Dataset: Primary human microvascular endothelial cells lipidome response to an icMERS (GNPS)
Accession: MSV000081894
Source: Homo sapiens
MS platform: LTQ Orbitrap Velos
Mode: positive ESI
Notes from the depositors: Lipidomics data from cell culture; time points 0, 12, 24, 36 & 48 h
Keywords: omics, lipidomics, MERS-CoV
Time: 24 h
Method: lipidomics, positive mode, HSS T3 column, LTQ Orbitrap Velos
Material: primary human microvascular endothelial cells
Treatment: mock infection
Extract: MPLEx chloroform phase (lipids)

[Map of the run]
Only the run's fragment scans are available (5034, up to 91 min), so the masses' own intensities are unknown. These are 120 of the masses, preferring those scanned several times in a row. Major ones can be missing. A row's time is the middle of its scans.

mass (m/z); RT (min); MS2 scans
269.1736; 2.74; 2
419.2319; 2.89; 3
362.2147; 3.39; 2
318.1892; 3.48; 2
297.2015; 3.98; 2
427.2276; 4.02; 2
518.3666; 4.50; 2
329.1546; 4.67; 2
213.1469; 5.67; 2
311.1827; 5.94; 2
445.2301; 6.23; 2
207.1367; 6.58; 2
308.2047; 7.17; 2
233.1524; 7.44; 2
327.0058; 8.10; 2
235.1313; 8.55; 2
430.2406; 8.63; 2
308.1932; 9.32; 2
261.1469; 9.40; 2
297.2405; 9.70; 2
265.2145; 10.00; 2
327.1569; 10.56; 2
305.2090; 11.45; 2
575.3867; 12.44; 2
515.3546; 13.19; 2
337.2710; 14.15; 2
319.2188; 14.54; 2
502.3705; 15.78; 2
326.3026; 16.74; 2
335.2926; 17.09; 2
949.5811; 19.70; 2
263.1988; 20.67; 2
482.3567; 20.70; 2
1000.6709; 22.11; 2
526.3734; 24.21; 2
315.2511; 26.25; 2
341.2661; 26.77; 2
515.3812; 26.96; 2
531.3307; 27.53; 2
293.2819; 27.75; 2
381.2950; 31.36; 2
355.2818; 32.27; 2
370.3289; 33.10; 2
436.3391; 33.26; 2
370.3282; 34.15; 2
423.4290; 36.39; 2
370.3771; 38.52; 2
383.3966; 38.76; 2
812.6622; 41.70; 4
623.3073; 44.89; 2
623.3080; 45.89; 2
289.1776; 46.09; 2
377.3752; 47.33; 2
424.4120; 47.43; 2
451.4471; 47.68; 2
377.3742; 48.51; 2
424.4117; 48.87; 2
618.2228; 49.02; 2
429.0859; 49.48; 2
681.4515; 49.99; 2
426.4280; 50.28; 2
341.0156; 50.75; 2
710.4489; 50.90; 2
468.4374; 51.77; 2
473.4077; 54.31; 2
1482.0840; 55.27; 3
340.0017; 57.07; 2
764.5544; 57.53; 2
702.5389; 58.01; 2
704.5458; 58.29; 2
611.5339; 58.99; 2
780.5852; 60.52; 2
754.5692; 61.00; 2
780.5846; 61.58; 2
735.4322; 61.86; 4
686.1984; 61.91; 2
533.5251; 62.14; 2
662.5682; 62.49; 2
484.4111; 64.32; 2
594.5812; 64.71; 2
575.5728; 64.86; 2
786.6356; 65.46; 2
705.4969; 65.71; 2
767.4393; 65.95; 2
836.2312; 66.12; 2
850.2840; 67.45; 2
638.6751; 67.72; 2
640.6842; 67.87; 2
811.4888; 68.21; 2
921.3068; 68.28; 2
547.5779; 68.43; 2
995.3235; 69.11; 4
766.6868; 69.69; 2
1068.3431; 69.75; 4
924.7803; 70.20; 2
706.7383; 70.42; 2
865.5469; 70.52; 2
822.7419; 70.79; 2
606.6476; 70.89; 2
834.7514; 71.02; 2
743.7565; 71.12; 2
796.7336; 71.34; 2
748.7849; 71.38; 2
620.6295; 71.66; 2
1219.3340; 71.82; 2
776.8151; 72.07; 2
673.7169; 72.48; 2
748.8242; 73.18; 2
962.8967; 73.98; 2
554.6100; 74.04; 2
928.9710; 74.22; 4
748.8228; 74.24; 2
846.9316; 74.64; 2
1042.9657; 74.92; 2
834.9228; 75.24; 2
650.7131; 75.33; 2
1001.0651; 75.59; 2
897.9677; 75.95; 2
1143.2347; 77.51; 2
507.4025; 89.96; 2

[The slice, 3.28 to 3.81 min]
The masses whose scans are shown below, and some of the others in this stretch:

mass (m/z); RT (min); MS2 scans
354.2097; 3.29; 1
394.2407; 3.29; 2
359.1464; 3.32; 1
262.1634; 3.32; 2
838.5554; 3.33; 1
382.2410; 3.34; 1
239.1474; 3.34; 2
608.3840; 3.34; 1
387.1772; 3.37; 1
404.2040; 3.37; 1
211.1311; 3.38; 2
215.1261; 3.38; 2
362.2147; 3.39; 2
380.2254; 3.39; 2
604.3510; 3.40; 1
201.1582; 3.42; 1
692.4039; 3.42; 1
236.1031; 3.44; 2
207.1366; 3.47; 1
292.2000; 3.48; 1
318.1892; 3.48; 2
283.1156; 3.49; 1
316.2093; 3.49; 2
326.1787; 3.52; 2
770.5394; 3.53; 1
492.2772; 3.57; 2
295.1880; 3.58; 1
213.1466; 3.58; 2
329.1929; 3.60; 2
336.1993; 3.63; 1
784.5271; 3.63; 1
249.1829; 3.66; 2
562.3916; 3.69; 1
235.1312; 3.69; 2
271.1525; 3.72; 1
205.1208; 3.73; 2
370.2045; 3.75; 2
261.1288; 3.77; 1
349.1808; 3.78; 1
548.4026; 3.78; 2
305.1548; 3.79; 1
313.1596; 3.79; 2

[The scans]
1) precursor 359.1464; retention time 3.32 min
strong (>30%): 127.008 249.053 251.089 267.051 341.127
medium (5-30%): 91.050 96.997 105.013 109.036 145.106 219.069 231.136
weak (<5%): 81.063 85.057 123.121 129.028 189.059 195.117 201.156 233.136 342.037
The ion is C20H23O6+. A better scan would help confirm this. Some main peaks are unassigned, so the spectrum may be mixed.

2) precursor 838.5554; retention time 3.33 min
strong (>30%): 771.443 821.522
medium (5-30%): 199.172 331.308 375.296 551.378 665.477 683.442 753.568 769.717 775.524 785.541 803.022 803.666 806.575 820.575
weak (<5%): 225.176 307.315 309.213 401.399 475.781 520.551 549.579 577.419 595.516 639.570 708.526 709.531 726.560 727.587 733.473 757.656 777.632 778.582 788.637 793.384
Ion formula probably C46H81NO10P+. A better scan would help confirm this. Some main peaks are unassigned, so the spectrum may be mixed.

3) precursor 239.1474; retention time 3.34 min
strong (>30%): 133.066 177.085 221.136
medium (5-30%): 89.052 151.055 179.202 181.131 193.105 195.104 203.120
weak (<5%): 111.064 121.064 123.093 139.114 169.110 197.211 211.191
The ion is C10H23O6+. A better scan would help confirm this. Some main peaks are unassigned, so the spectrum may be mixed.

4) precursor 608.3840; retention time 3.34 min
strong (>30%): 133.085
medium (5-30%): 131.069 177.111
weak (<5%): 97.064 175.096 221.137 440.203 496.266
Tentatively HO-PEG13-OH, OCCOCCOCCOCCOCCOCCOCCOCCOCCOCCOCCOCCOCCO (C26H54O14, [M+NH4]+). Likely class: Organooxygen compounds.
Fragment ions: 131.069: C6H11O3+ | 133.085: C6H13O3+ | 175.096: C8H15O4+ | 177.111: C8H17O4+
Chance of each structure for C26H54O14 [M+NH4]+: HO-PEG13-OH, OCCOCCOCCOCCOCCOCCOCCOCCOCCOCCOCCOCCOCCO (60%) | none of these (40%)

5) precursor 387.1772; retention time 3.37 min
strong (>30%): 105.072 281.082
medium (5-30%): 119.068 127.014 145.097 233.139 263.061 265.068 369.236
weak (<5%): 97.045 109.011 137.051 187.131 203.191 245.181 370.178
Ion formula probably C22H27O6+. A better scan would help confirm this. Some main peaks are unassigned, so the spectrum may be mixed.

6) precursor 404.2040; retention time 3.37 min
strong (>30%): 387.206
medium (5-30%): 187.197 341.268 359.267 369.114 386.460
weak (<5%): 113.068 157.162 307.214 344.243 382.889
The ion is C22H30NO6+. A better scan would help confirm this.

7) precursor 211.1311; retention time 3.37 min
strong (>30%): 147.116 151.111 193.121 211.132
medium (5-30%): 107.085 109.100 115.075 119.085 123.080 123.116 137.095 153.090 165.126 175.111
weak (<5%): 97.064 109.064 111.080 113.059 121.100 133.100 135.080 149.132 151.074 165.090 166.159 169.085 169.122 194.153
C12H19O3+; most likely C12H18O3 as [M+H]+. No structure assigned.
Fragment ions: 107.085: C8H11+ | 109.064: C7H9O+ | 109.100: C8H13+ | 115.075: C6H11O2+ loss of C6H8O | 119.085: C9H11+ loss of C3H8O3 | 123.080: C8H11O+ loss of C4H8O2 | 123.116: C9H15+ loss of C3H4O3 | 133.100: C10H13+ loss of C2H6O3 | 137.095: C9H13O+ loss of C3H6O2 | 147.116: C11H15+ loss of CH2O2 + H2O | 151.111: C10H15O+ loss of C2H4O2 | 153.090: C9H13O2+ loss of C3H6O | 165.126: C11H17O+ loss of CH2O2 | 175.111: C12H15O+ loss of 2 H2O | 193.121: C12H17O2+ loss of H2O | 211.132: C12H19O3+ precursor

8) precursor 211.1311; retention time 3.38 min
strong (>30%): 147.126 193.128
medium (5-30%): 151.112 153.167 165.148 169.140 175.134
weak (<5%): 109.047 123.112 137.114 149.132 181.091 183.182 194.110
The ion is C12H19O3+. A better scan would help confirm this. Some main peaks are unassigned, so the spectrum may be mixed.

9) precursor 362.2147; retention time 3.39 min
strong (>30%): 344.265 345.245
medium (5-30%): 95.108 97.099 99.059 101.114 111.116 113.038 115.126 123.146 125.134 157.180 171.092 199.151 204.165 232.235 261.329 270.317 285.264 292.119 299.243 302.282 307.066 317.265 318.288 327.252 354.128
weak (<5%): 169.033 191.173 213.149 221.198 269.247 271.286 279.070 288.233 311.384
Fragments with one fitting formula: 113.038 C9H5+, 111.116 C8H15+. Formula: undetermined. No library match.

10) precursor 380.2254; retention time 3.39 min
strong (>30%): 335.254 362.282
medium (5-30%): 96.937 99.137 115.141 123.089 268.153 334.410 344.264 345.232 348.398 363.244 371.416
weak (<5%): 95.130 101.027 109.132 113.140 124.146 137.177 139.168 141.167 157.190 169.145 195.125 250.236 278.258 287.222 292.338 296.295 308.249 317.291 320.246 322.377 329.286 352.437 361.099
Ion formula probably C17H34NO8+. This ion alone may not settle the call. Some main peaks are unassigned, so the spectrum may be mixed.

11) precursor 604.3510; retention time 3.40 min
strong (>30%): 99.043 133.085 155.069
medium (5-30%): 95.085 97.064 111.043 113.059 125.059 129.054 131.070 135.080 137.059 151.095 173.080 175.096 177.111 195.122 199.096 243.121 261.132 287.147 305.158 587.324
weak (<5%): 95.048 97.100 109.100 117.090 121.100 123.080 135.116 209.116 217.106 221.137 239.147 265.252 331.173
C26H54NO14+; most likely C26H50O14 as [M+NH4]+. No structure assigned.
Fragment ions: 95.085: C7H11+ | 97.064: C6H9O+ | 99.043: C5H7O2+ | 109.100: C8H13+ | 111.043: C6H7O2+ | 113.059: C6H9O2+ | 121.100: C9H13+ | 125.059: C7H9O2+ | 129.054: C6H9O3+ | 131.070: C6H11O3+ | 133.085: C6H13O3+ | 135.080: C9H11O+ | 135.116: C10H15+ | 137.059: C8H9O2+ | 151.095: C6H15O4+ | 155.069: C8H11O3+ | 173.080: C8H13O4+ | 175.096: C8H15O4+ | 177.111: C8H17O4+ | 195.122: C8H19O5+ | 199.096: C10H15O4+ | 217.106: C10H17O5+ | 239.147: C10H23O6+ | 243.121: C12H19O5+ | 261.132: C12H21O6+ | 287.147: C14H23O6+ | 305.158: C14H25O7+ | 587.324: C26H51O14+ loss of NH3

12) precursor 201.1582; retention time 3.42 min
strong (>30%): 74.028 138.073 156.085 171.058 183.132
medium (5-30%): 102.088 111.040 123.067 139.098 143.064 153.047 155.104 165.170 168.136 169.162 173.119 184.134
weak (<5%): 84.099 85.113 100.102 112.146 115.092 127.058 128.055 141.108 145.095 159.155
Ion formula probably C10H21N2O2+. Some main peaks are unassigned, so the spectrum may be mixed.

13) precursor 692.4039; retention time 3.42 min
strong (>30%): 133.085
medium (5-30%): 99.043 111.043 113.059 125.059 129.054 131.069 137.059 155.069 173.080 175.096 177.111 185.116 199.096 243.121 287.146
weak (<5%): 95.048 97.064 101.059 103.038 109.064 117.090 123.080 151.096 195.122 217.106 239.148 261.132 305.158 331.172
Ion formula probably C30H62NO16+.
Fragment ions: 99.043: C5H7O2+ | 111.043: C6H7O2+ | 113.059: C6H9O2+ | 125.059: C7H9O2+ | 129.054: C6H9O3+ | 131.069: C6H11O3+ | 133.085: C6H13O3+ | 137.059: C8H9O2+ | 155.069: C8H11O3+ | 173.080: C8H13O4+ | 175.096: C8H15O4+ | 177.111: C8H17O4+ | 185.116: C10H17O3+ | 199.096: C10H15O4+ | 243.121: C12H19O5+ | 287.146: C14H23O6+

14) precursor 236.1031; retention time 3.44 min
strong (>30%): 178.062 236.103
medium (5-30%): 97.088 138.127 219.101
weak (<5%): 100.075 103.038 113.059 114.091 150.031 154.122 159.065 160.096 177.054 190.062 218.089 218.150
Mass differences fit H3PO4 to 138.127. Fragments with one fitting formula: 160.096 C7H14NO3+, 138.127 C9H16N+. Tentative formulas, best first: C9H19NO4P+, score 0.14. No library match.

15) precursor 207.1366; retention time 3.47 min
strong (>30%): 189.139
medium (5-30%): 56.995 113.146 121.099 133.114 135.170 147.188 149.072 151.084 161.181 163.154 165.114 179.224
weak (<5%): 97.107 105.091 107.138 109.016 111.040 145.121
The ion is C13H19O2+. A better scan would help confirm this. Some main peaks are unassigned, so the spectrum may be mixed.

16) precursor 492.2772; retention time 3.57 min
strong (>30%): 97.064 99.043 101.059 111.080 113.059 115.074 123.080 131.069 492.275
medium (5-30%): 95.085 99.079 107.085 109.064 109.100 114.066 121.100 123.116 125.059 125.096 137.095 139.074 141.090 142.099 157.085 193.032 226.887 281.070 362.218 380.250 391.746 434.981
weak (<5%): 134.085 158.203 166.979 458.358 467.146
The ion is C23H42NO10+.
Fragment ions: 95.085: C7H11+ | 97.064: C6H9O+ | 99.043: C5H7O2+ | 99.079: C6H11O+ | 101.059: C5H9O2+ | 107.085: C8H11+ | 109.064: C7H9O+ | 109.100: C8H13+ | 111.080: C7H11O+ | 113.059: C6H9O2+ | 115.074: C6H11O2+ | 121.100: C9H13+ | 123.080: C8H11O+ | 123.116: C9H15+ | 125.059: C7H9O2+ | 125.096: C8H13O+ | 131.069: C6H11O3+ | 137.095: C9H13O+ | 139.074: C8H11O2+ | 141.090: C8H13O2+ | 157.085: C8H13O3+ | 492.275: C23H42NO10+ precursor

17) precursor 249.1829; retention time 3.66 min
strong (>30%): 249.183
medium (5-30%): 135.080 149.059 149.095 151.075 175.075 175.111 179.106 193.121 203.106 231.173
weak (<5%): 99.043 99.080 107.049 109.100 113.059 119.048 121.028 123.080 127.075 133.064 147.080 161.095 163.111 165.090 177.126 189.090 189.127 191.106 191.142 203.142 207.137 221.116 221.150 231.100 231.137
The ion is C16H25O2+.
Fragment ions: 99.043: C5H7O2+ | 99.080: C6H11O+ | 107.049: C7H7O+ | 109.100: C8H13+ | 113.059: C6H9O2+ | 121.028: C7H5O2+ | 123.080: C8H11O+ | 127.075: C7H11O2+ | 133.064: C9H9O+ | 135.080: C9H11O+ | 147.080: C10H11O+ | 149.059: C9H9O2+ | 149.095: C10H13O+ | 151.075: C9H11O2+ loss of C7H14 | 161.095: C11H13O+ loss of C5H12O | 163.111: C11H15O+ loss of C5H10O | 165.090: C10H13O2+ loss of C6H12 | 175.111: C12H15O+ loss of C4H10O | 177.126: C12H17O+ loss of C4H8O | 179.106: C11H15O2+ loss of C5H10 | 189.127: C13H17O+ loss of C3H8O | 191.106: C12H15O2+ loss of C4H10 | 191.142: C13H19O+ loss of C3H6O | 193.121: C12H17O2+ loss of C4H8 | 203.142: C14H19O+ loss of C2H6O | 207.137: C13H19O2+ loss of C3H6 | 231.173: C16H23O+ loss of H2O | 249.183: C16H25O2+ precursor

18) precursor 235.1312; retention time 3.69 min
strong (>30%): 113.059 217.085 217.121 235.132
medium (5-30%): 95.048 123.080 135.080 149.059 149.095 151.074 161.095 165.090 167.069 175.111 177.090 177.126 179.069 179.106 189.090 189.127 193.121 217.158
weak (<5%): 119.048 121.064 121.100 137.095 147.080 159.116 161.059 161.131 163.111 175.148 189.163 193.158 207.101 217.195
C14H19O3+; most likely C14H18O3 as [M+H]+. No structure assigned.
Fragment ions: 95.048: C6H7O+ | 113.059: C6H9O2+ | 123.080: C8H11O+ | 135.080: C9H11O+ | 147.080: C10H11O+ loss of C4H8O2 | 149.059: C9H9O2+ loss of C5H10O | 149.095: C10H13O+ loss of C4H6O2 | 151.074: C9H11O2+ loss of C5H8O | 161.059: C10H9O2+ loss of C4H10O | 161.095: C11H13O+ loss of C3H6O2 | 165.090: C10H13O2+ loss of C4H6O | 167.069: C9H11O3+ loss of C5H8 | 175.111: C12H15O+ loss of C2H4O2 | 177.090: C11H13O2+ loss of C3H6O | 177.126: C12H17O+ loss of C2H2O2 | 179.069: C10H11O3+ loss of C4H8 | 179.106: C11H15O2+ loss of C3H4O | 189.090: C12H13O2+ loss of C2H6O | 189.127: C13H17O+ loss of CH2O2 | 193.121: C12H17O2+ loss of C2H2O | 217.121: C14H17O2+ loss of H2O | 235.132: C14H19O3+ precursor

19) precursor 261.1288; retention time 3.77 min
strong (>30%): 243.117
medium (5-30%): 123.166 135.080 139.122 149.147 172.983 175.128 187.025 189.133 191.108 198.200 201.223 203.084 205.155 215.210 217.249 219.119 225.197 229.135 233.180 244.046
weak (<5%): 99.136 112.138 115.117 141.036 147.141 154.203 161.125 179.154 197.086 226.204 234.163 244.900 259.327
Mass differences fit C2H2O to 219.119. Fragments with one fitting formula: 135.080 C9H11O+. Formula: undetermined. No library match.

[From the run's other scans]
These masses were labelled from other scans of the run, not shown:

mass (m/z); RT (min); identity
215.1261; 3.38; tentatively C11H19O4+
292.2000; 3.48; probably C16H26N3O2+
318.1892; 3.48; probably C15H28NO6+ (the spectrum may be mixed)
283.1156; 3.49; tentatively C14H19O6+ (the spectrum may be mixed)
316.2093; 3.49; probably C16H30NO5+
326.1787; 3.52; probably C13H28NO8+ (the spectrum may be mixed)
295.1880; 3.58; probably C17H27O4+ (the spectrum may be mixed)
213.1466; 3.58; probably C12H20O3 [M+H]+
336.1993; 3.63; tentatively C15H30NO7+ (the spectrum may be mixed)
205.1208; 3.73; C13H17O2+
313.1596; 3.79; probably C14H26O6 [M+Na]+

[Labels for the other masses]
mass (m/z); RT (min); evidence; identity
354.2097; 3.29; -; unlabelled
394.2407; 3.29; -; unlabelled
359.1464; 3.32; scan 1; probably C20H23O6+ (the spectrum may be mixed)
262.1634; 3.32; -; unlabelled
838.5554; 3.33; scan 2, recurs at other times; tentatively C46H81NO10P+ (the spectrum may be mixed) (perhaps background, or a peak's tail)
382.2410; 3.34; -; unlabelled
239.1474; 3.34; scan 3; probably C10H23O6+ (the spectrum may be mixed)
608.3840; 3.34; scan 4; tentatively HO-PEG13-OH, C26H54O14 [M+NH4]+, usually a lab contaminant
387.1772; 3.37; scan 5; tentatively C22H27O6+ (the spectrum may be mixed)
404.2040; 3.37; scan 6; probably C22H30NO6+
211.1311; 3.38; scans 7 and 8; probably C12H18O3 [M+H]+
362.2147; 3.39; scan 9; unlabelled
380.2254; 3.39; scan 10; tentatively C17H34NO8+ (the spectrum may be mixed)
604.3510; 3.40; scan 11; probably C26H50O14 [M+NH4]+
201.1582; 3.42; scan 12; tentatively C10H21N2O2+ (the spectrum may be mixed)
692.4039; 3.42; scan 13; tentatively C30H62NO16+
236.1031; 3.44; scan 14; unlabelled
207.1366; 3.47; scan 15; probably C13H19O2+ (the spectrum may be mixed)
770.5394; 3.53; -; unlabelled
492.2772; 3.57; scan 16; C23H42NO10+
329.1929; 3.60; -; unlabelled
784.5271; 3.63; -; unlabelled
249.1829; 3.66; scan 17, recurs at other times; C16H25O2+ (perhaps background, or a peak's tail)
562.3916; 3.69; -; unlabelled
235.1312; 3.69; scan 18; probably C14H18O3 [M+H]+
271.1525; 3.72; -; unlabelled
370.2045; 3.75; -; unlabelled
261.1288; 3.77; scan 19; unlabelled
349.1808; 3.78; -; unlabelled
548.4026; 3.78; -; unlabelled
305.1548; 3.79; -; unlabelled